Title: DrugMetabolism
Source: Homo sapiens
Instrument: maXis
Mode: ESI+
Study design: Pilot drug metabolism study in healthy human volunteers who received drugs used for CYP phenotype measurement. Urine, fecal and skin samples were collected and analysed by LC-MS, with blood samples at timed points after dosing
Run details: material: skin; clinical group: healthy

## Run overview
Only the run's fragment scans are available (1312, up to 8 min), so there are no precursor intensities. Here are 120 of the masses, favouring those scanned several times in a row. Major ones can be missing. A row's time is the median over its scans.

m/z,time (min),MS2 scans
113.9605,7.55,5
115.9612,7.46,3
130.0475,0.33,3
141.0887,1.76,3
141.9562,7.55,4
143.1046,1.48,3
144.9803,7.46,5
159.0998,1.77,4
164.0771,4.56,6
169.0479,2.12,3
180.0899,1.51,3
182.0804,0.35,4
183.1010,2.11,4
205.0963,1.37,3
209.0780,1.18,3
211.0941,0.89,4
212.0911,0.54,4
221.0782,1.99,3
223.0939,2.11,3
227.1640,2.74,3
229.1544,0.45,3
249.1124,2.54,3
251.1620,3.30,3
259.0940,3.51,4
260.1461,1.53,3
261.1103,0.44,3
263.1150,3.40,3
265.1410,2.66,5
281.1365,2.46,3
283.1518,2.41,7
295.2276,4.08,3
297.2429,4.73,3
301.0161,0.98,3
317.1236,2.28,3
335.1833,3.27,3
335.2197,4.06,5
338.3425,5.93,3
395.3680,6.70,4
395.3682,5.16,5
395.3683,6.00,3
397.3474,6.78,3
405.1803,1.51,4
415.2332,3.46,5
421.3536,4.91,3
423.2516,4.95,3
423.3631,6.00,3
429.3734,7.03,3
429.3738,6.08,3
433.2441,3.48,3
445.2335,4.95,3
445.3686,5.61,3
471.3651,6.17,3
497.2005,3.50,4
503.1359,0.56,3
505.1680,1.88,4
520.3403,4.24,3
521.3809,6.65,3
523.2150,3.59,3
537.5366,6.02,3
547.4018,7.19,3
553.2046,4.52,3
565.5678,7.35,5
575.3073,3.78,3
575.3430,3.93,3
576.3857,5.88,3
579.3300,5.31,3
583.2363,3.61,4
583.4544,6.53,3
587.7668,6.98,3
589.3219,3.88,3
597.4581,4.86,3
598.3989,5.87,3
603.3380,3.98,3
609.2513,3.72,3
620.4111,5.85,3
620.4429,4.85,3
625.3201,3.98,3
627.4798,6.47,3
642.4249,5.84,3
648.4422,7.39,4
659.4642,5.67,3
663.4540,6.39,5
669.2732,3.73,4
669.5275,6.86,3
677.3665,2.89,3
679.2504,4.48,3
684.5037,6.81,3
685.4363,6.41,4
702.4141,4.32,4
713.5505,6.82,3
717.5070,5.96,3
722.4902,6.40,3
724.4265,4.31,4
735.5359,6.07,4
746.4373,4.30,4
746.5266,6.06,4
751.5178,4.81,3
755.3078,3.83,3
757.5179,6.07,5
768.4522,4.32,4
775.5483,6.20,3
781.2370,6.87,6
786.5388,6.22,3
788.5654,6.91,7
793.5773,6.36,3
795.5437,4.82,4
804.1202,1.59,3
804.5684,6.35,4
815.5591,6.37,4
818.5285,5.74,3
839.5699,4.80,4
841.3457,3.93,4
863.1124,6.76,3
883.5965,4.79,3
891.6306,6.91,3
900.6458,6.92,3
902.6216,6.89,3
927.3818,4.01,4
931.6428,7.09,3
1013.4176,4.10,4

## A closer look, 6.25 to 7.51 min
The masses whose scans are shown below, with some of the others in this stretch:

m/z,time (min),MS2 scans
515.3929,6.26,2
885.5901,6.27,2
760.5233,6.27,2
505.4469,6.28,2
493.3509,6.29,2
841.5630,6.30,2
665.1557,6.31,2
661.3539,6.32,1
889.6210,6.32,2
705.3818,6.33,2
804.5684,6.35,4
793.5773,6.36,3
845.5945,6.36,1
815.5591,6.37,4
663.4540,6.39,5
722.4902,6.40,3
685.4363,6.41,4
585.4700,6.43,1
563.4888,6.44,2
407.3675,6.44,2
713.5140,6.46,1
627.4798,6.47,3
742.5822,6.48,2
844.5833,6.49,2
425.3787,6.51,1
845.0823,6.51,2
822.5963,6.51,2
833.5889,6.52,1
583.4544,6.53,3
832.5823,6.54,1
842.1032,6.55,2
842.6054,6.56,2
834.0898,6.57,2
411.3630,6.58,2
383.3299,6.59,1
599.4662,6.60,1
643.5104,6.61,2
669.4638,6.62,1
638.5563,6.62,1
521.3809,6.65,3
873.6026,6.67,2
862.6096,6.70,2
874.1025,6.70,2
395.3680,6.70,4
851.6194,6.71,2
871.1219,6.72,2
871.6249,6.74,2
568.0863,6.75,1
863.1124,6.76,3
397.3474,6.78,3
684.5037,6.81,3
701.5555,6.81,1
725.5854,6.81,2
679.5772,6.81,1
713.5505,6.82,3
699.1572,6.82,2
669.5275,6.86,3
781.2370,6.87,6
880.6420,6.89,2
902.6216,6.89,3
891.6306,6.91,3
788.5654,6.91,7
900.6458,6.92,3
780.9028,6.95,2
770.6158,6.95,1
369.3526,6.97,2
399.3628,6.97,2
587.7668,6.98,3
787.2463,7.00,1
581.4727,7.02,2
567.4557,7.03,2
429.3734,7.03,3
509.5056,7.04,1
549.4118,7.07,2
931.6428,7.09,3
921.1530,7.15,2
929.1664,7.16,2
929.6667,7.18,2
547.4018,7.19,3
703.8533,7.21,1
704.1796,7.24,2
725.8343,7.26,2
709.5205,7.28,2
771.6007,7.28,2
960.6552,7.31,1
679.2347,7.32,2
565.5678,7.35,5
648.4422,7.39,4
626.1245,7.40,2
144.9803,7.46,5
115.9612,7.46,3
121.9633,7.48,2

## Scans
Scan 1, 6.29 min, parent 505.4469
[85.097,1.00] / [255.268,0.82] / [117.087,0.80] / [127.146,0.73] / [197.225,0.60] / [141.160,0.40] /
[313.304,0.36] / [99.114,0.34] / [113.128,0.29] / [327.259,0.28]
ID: Best ion formula, uncertain: C29H61O6+. Some main peaks are unassigned, so the spectrum may be mixed.

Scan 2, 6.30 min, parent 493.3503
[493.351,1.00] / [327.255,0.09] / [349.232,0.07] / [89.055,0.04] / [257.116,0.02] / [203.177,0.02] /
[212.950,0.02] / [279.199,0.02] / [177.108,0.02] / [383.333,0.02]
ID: Best ion formula, uncertain: C27H50NaO6+.

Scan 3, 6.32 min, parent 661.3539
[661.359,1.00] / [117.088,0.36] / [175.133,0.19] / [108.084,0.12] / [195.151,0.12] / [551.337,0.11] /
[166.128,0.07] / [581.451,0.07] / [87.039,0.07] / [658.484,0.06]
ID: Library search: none. No confident formula.

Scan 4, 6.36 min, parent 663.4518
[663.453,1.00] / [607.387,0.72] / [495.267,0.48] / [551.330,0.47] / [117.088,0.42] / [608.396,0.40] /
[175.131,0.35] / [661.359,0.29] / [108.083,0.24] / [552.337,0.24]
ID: Tentatively Tris(2,4-di-tert-butylphenyl)phosphate, CC(C)(C)c1ccc(OP(=O)(Oc2ccc(C(C)(C)C)cc2C(C)(C)C)Oc2ccc(C(C)(C)C)cc2C(C)(C)C)c(C(C)(C)C)c1 or a related isomer (C42H63O4P, [M+H]+). (p = 0.58). Likely class: Organic phosphoric acids and derivatives.
Peak formulas, by exact mass: 663.453 precursor | 607.387 C38H56O4P+ loss of C4H8 | 551.330 C34H48O4P+ | 495.267 C30H40O4P+
Structure candidates for C42H63O4P [M+H]+, most likely first: Tris(2,4-di-tert-butylphenyl)phosphate, CC(C)(C)c1ccc(OP(=O)(Oc2ccc(C(C)(C)C)cc2C(C)(C)C)Oc2ccc(C(C)(C)C)cc2C(C)(C)C)c(C(C)(C)C)c1: 45% | tris(2,6-ditert-butylphenyl) phosphate, CC(C)(C)c1cccc(C(C)(C)C)c1OP(=O)(Oc1c(C(C)(C)C)cccc1C(C)(C)C)Oc1c(C(C)(C)C)cccc1C(C)(C)C: 6% | CC(C)(C)c1cc(OP(=O)(Oc2ccc(C(C)(C)C)cc2C(C)(C)C)Oc2ccc(C(C)(C)C)cc2C(C)(C)C)cc(C(C)(C)C)c1: 3% | other: 46%

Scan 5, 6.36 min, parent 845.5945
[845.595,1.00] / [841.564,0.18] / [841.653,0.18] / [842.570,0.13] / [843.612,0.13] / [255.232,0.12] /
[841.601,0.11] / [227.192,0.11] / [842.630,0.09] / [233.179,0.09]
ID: Best ion formula, uncertain: C44H86NaO13+. A better scan would help confirm this.

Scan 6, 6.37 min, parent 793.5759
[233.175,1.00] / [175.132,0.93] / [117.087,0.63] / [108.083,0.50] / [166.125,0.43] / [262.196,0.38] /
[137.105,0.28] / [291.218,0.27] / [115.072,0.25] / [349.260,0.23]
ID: Best ion formula, uncertain: C46H82O8P+. Another ion of the same compound would help confirm this.

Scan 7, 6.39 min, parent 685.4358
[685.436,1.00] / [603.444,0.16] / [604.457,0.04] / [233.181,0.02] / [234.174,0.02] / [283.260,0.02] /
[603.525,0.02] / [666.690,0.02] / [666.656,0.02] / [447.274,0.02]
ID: Comes out with scan 4, and together they fit one molecule, C42H63O4P, as [M+H]+ there and [M+Na]+ here. The ion is then C42H63NaO4P+.

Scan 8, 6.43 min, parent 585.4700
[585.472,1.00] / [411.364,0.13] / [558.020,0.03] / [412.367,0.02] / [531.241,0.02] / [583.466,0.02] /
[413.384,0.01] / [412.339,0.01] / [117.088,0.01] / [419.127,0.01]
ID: Ion formula C32H66NaO7+; adduct and structure open. Another ion of the same compound would help confirm this.

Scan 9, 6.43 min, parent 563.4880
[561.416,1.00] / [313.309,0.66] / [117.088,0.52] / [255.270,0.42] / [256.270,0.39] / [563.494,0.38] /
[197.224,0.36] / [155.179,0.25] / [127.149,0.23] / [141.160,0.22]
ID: Ion formula C32H67O7+; adduct and structure open. A better scan would help confirm this. Some main peaks are unassigned, so the spectrum may be mixed.

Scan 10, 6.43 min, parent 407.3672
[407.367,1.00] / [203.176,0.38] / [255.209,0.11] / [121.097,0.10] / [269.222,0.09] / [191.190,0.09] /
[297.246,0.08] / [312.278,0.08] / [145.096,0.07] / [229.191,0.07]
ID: Ion formula C30H47+; adduct and structure open. A better scan would help confirm this.

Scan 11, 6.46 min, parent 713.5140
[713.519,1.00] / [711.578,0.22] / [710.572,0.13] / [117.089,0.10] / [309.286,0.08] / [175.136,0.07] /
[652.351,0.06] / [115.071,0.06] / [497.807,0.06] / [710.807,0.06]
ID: Best ion formula, uncertain: C38H74NaO10+. Another ion of the same compound would help confirm this.

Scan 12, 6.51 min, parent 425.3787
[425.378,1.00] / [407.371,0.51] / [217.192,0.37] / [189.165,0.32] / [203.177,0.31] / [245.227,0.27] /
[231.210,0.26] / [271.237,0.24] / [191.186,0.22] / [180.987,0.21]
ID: Ion formula C30H49O+; adduct and structure open.

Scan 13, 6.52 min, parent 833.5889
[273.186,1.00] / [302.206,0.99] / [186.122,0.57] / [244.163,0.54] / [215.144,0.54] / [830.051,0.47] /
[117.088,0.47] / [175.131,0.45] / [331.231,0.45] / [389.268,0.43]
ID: A weak lead: PC 40:7, C48H82NO8P, [M+H]+. What was isolated is the M+1 isotope of that ion. (p = 0.59)

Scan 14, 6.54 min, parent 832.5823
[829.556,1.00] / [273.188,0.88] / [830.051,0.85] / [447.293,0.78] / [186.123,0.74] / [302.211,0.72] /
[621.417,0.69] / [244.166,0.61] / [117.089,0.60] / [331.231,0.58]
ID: Best ion formula, uncertain: C48H83NO8P+. A better scan would help confirm this. (p = 0.72).
Peak formulas, by exact mass: 302.211 C19H28NO2+ | 117.089 C6H13O2+

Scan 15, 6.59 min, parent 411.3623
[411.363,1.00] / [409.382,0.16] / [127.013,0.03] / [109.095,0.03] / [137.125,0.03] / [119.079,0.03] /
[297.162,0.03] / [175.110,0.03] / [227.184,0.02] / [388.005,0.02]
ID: Best ion formula, uncertain: C29H47O+. A better scan would help confirm this.

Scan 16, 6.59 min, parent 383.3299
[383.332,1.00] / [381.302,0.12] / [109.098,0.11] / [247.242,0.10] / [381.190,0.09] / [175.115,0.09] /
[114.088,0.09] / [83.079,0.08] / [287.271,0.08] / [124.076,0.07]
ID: Best ion formula, uncertain: C27H43O+. A better scan would help confirm this.

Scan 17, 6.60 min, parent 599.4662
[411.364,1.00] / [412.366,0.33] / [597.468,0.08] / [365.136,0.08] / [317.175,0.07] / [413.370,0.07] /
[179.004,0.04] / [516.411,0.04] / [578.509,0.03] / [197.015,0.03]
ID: C38H63O5+; most likely C38H62O5 as [M+H]+. No structure assigned. A better scan would help confirm this. (p = 0.72).
Peak formulas, by exact mass: 411.364 C29H47O+ | 317.175 C19H25O4+
Structure candidates for C38H62O5 [M+H]+, most likely first: CCC(CCC(C)C1CCC2C3C(=O)C=C4CC(OC(=O)CCCCCCCC(=O)O)CCC4(C)C3CCC12C)C(C)C (in silico): 13% | other: 87%

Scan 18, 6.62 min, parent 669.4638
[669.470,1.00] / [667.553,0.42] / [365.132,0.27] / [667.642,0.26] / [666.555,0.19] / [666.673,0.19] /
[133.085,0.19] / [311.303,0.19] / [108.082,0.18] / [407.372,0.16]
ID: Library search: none. No confident formula. Low-mass fragments fit 108.082 C7H10N+.

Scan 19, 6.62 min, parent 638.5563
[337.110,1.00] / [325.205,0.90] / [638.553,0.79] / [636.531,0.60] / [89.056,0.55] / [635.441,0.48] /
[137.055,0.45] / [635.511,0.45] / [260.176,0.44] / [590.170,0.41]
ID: Best ion formula, uncertain: C35H76NO8+. Another ion of the same compound would help confirm this. Some main peaks are unassigned, so the spectrum may be mixed.

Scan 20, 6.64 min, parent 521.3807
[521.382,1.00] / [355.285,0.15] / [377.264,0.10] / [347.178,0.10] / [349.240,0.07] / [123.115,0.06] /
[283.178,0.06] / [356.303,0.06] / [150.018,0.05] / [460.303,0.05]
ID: Best ion formula, uncertain: C29H54NaO6+. A better scan would help confirm this.

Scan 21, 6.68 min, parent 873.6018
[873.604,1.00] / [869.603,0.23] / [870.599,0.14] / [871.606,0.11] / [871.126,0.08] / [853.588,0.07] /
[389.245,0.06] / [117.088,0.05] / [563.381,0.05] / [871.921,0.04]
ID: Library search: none. No confident formula. Neutral losses: HF to 853.588.

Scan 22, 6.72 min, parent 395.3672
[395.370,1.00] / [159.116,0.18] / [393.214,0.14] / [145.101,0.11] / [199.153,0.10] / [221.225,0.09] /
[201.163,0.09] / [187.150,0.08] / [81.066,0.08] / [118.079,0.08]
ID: Best ion formula, uncertain: C29H47+. A better scan would help confirm this.

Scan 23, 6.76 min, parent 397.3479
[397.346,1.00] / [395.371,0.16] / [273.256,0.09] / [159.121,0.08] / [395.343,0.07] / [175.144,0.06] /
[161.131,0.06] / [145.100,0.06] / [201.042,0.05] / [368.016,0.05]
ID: Best ion formula, uncertain: C28H45O+. A better scan would help confirm this.

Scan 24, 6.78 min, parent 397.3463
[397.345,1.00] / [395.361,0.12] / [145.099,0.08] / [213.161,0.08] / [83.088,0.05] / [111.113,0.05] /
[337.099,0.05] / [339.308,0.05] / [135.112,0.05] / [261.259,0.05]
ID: Best ion formula, uncertain: C28H45O+.

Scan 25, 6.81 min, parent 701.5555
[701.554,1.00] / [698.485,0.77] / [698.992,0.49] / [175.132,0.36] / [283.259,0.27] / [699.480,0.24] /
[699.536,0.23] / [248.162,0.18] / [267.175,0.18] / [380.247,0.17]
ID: Best ion formula, uncertain: C38H78NaO9+. Another ion of the same compound would help confirm this.

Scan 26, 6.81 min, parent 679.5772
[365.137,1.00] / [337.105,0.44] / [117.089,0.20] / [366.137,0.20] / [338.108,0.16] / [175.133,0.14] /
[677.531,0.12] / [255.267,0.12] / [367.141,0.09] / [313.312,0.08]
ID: Best ion formula, uncertain: C38H79O9+.

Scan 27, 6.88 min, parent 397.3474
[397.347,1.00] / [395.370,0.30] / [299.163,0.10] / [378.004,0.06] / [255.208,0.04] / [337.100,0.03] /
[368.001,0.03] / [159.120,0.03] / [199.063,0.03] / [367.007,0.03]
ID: Ion formula C28H45O+; adduct and structure open. A better scan would help confirm this.

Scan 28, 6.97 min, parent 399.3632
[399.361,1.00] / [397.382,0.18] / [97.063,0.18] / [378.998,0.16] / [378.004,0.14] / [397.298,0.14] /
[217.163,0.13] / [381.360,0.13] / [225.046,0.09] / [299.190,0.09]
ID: Best ion formula, uncertain: C28H47O+. A better scan would help confirm this.

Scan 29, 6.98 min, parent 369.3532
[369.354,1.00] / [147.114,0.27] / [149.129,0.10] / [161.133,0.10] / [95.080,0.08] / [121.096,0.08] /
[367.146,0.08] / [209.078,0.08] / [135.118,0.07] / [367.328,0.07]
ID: Best ion formula, uncertain: C27H45+. A better scan would help confirm this.

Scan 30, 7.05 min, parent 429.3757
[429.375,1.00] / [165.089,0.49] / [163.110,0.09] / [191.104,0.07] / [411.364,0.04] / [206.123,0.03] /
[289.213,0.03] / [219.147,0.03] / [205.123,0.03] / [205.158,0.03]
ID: Best ion formula, uncertain: C29H49O2+. (p = 0.55).
Peak formulas, by exact mass: 429.375 precursor | 411.364 C29H47O+ loss of H2O | 289.213 C19H29O2+ | 205.158 C14H21O+ | 205.123 C13H17O2+ | 191.104 C12H15O2+ | 165.089 C10H13O2+ | 163.110 C11H15O+

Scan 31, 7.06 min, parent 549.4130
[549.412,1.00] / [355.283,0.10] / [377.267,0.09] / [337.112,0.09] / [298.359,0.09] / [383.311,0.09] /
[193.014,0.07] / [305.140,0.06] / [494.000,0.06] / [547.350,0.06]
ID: Best ion formula, uncertain: C31H58NaO6+. A better scan would help confirm this.

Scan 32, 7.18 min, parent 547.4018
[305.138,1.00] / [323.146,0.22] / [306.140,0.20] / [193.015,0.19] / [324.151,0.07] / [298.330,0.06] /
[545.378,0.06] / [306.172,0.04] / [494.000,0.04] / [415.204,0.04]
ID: Tentatively Tris(2-ethylhexyl)trimellitate, CCCCC(CC)COC(=O)c1ccc(C(=O)OCC(CC)CCCC)c(C(=O)OCC(CC)CCCC)c1 or a related isomer (C33H54O6, [M+H]+). A better scan would help confirm this. (p = 0.52).
Peak formulas, by exact mass: 323.146 C17H23O6+ | 305.138 C17H21O5+
Structure candidates for C33H54O6 [M+H]+, most likely first: Tris(2-ethylhexyl)trimellitate, CCCCC(CC)COC(=O)c1ccc(C(=O)OCC(CC)CCCC)c(C(=O)OCC(CC)CCCC)c1: 37% | trioctyl benzene-1,2,4-tricarboxylate, CCCCCCCCOC(=O)c1ccc(C(=O)OCCCCCCCC)c(C(=O)OCCCCCCCC)c1: 19% | tris(2-methylheptyl) benzene-1,2,4-tricarboxylate, CCCCCC(C)COC(=O)c1ccc(C(=O)OCC(C)CCCCC)c(C(=O)OCC(C)CCCCC)c1: 8% | CCCCCC(C)COC(=O)c1ccc(C(=O)OCCC(C)CCCC)c(C(=O)OCCCCC(C)CC)c1: 3% | other: 33%

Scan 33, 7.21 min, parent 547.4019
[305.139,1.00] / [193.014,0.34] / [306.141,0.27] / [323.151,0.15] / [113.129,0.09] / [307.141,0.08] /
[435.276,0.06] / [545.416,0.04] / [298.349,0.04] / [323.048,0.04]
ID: Tentatively Tris(2-ethylhexyl)trimellitate, CCCCC(CC)COC(=O)c1ccc(C(=O)OCC(CC)CCCC)c(C(=O)OCC(CC)CCCC)c1 or a related isomer (C33H54O6, [M+H]+). A better scan would help confirm this. (p = 0.54).
Peak formulas, by exact mass: 435.276 C25H39O6+ | 323.151 C17H23O6+ | 305.139 C17H21O5+ | 193.014 C9H5O5+
Structure candidates for C33H54O6 [M+H]+, most likely first: Tris(2-ethylhexyl)trimellitate, CCCCC(CC)COC(=O)c1ccc(C(=O)OCC(CC)CCCC)c(C(=O)OCC(CC)CCCC)c1: 35% | trioctyl benzene-1,2,4-tricarboxylate, CCCCCCCCOC(=O)c1ccc(C(=O)OCCCCCCCC)c(C(=O)OCCCCCCCC)c1: 16% | tris(2-methylheptyl) benzene-1,2,4-tricarboxylate, CCCCCC(C)COC(=O)c1ccc(C(=O)OCC(C)CCCCC)c(C(=O)OCC(C)CCCCC)c1: 9% | CCCCCC(C)COC(=O)c1ccc(C(=O)OCCC(C)CCCC)c(C(=O)OCCCCC(C)CC)c1: 3% | other: 37%

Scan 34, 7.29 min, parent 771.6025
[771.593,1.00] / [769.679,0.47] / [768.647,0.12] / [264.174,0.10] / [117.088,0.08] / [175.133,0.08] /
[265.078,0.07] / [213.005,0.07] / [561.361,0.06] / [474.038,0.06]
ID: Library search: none. No confident formula.

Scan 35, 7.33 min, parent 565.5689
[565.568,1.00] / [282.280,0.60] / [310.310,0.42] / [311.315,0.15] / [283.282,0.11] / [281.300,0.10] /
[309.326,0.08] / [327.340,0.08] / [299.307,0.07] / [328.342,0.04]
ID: [M+H]+ of C36H72N2O2; probably N-[2-(hexadecanoylamino)ethyl]octadecanamide, CCCCCCCCCCCCCCCCCC(=O)NCCNC(=O)CCCCCCCCCCCCCCC or a near isomer. (p = 0.71).
Peak formulas, by exact mass: 565.568 precursor | 310.310 C20H40NO+ | 309.326 C20H41N2+ | 299.307 C18H39N2O+ | 282.280 C18H36NO+

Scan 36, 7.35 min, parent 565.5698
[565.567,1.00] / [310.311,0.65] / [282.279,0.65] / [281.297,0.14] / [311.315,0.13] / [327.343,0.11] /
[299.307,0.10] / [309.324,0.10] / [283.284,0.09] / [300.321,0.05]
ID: [M+H]+ of C36H72N2O2; probably N-[2-(hexadecanoylamino)ethyl]octadecanamide, CCCCCCCCCCCCCCCCCC(=O)NCCNC(=O)CCCCCCCCCCCCCCC or a near isomer. (p = 0.71).
Peak formulas, by exact mass: 565.567 precursor | 310.311 C20H40NO+ | 309.324 C20H41N2+ | 299.307 C18H39N2O+ | 282.279 C18H36NO+ | 281.297 C18H37N2+

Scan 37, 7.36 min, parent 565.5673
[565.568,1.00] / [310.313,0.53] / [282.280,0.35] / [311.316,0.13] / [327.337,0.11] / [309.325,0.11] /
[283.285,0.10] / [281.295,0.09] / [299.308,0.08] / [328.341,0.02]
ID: Ion formula C36H73N2O2+; adduct and structure open.

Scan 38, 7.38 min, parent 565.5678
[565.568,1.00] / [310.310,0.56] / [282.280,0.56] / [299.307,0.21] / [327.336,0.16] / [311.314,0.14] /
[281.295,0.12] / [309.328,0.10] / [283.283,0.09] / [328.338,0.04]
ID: [M+H]+ of C36H72N2O2; probably N-[2-(hexadecanoylamino)ethyl]octadecanamide, CCCCCCCCCCCCCCCCCC(=O)NCCNC(=O)CCCCCCCCCCCCCCC or a near isomer. (p = 0.73).
Peak formulas, by exact mass: 565.568 precursor | 327.336 C20H43N2O+ | 310.310 C20H40NO+ | 309.328 C20H41N2+ | 299.307 C18H39N2O+ | 282.280 C18H36NO+ | 281.295 C18H37N2+

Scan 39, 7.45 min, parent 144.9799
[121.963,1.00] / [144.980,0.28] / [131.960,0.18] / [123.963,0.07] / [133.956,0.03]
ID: Likely inorganic or metal-containing ion. A better scan would help confirm this. (p = 0.71)

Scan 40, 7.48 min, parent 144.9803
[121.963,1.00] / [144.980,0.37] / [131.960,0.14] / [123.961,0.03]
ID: Likely inorganic or metal-containing ion. A better scan would help confirm this. (p = 0.61)

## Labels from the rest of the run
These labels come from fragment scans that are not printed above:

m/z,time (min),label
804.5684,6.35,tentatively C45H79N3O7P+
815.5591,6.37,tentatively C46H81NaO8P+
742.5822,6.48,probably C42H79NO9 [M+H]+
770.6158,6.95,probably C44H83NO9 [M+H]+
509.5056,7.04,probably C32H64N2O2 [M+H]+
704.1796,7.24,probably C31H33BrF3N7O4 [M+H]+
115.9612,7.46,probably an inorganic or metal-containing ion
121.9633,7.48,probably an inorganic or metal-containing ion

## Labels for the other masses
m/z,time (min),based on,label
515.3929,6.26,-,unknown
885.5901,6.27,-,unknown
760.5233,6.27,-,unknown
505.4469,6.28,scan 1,tentatively C29H61O6+ (the spectrum may be mixed)
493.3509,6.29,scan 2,tentatively C27H50NaO6+
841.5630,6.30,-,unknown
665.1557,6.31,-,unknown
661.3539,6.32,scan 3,unknown
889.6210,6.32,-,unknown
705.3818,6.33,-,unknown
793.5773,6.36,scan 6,tentatively C46H82O8P+
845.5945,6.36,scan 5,tentatively C44H86NaO13+
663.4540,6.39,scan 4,"tentatively Tris(2,4-di-tert-butylphenyl)phosphate or an isomer, C42H63O4P [M+H]+, usually a lab contaminant"
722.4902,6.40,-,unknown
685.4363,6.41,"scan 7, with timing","probably [M+Na]+ of the molecule that gives 663.4540 (tentatively Tris(2,4-di-tert-butylphenyl)phosphate or an isomer), usually a lab contaminant"
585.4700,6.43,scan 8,probably C32H66NaO7+
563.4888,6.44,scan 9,probably C32H67O7+ (the spectrum may be mixed)
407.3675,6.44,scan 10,probably C30H47+
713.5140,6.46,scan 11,tentatively C38H74NaO10+
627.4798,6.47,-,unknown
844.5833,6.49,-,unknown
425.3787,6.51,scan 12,probably C30H49O+
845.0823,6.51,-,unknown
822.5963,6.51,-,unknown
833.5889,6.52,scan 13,perhaps an isotope peak of C48H83NO8P+
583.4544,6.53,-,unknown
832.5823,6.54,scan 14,tentatively C48H83NO8P+
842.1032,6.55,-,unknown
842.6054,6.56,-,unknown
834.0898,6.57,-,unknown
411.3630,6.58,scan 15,tentatively C29H47O+
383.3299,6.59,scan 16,tentatively C27H43O+
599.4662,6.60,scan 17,probably C38H62O5 [M+H]+
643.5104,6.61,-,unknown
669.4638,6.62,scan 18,unknown
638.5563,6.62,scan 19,tentatively C35H76NO8+ (the spectrum may be mixed)
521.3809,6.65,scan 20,tentatively C29H54NaO6+
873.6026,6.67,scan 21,unknown
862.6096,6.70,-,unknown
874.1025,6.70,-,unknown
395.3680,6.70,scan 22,tentatively C29H47+
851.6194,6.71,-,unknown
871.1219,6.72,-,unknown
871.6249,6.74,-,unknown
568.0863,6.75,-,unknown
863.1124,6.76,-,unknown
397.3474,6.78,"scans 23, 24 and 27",tentatively C28H45O+
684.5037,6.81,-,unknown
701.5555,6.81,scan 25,tentatively C38H78NaO9+
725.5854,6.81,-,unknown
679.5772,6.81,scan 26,tentatively C38H79O9+
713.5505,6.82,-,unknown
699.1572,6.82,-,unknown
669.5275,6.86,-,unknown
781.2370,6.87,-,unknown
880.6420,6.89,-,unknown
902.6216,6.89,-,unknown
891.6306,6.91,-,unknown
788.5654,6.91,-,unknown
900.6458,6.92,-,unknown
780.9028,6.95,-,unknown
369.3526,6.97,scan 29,tentatively C27H45+
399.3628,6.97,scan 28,tentatively C28H47O+
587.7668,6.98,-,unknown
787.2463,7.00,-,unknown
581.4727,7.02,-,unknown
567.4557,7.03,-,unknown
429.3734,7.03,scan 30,tentatively C29H49O2+
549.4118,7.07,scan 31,tentatively C31H58NaO6+
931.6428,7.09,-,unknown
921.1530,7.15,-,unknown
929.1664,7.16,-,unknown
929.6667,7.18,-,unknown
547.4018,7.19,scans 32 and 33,"tentatively Tris(2-ethylhexyl)trimellitate or an isomer, C33H54O6 [M+H]+, usually a lab contaminant"
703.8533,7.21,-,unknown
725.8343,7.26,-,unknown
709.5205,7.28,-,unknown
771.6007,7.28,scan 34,unknown
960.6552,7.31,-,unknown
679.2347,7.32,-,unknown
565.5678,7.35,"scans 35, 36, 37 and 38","likely N-[2-(hexadecanoylamino)ethyl]octadecanamide or an isomer, C36H72N2O2 [M+H]+, usually a lab contaminant"
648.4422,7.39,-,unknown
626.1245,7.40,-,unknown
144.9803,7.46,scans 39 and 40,probably an inorganic or metal-containing ion

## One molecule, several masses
- At 6.39 min, 2 masses probably come from one molecule, tentatively Tris(2,4-di-tert-butylphenyl)phosphate or an isomer (C42H63O4P), usually a lab contaminant: 663.4540 [M+H]+ and 685.4363 [M+Na]+.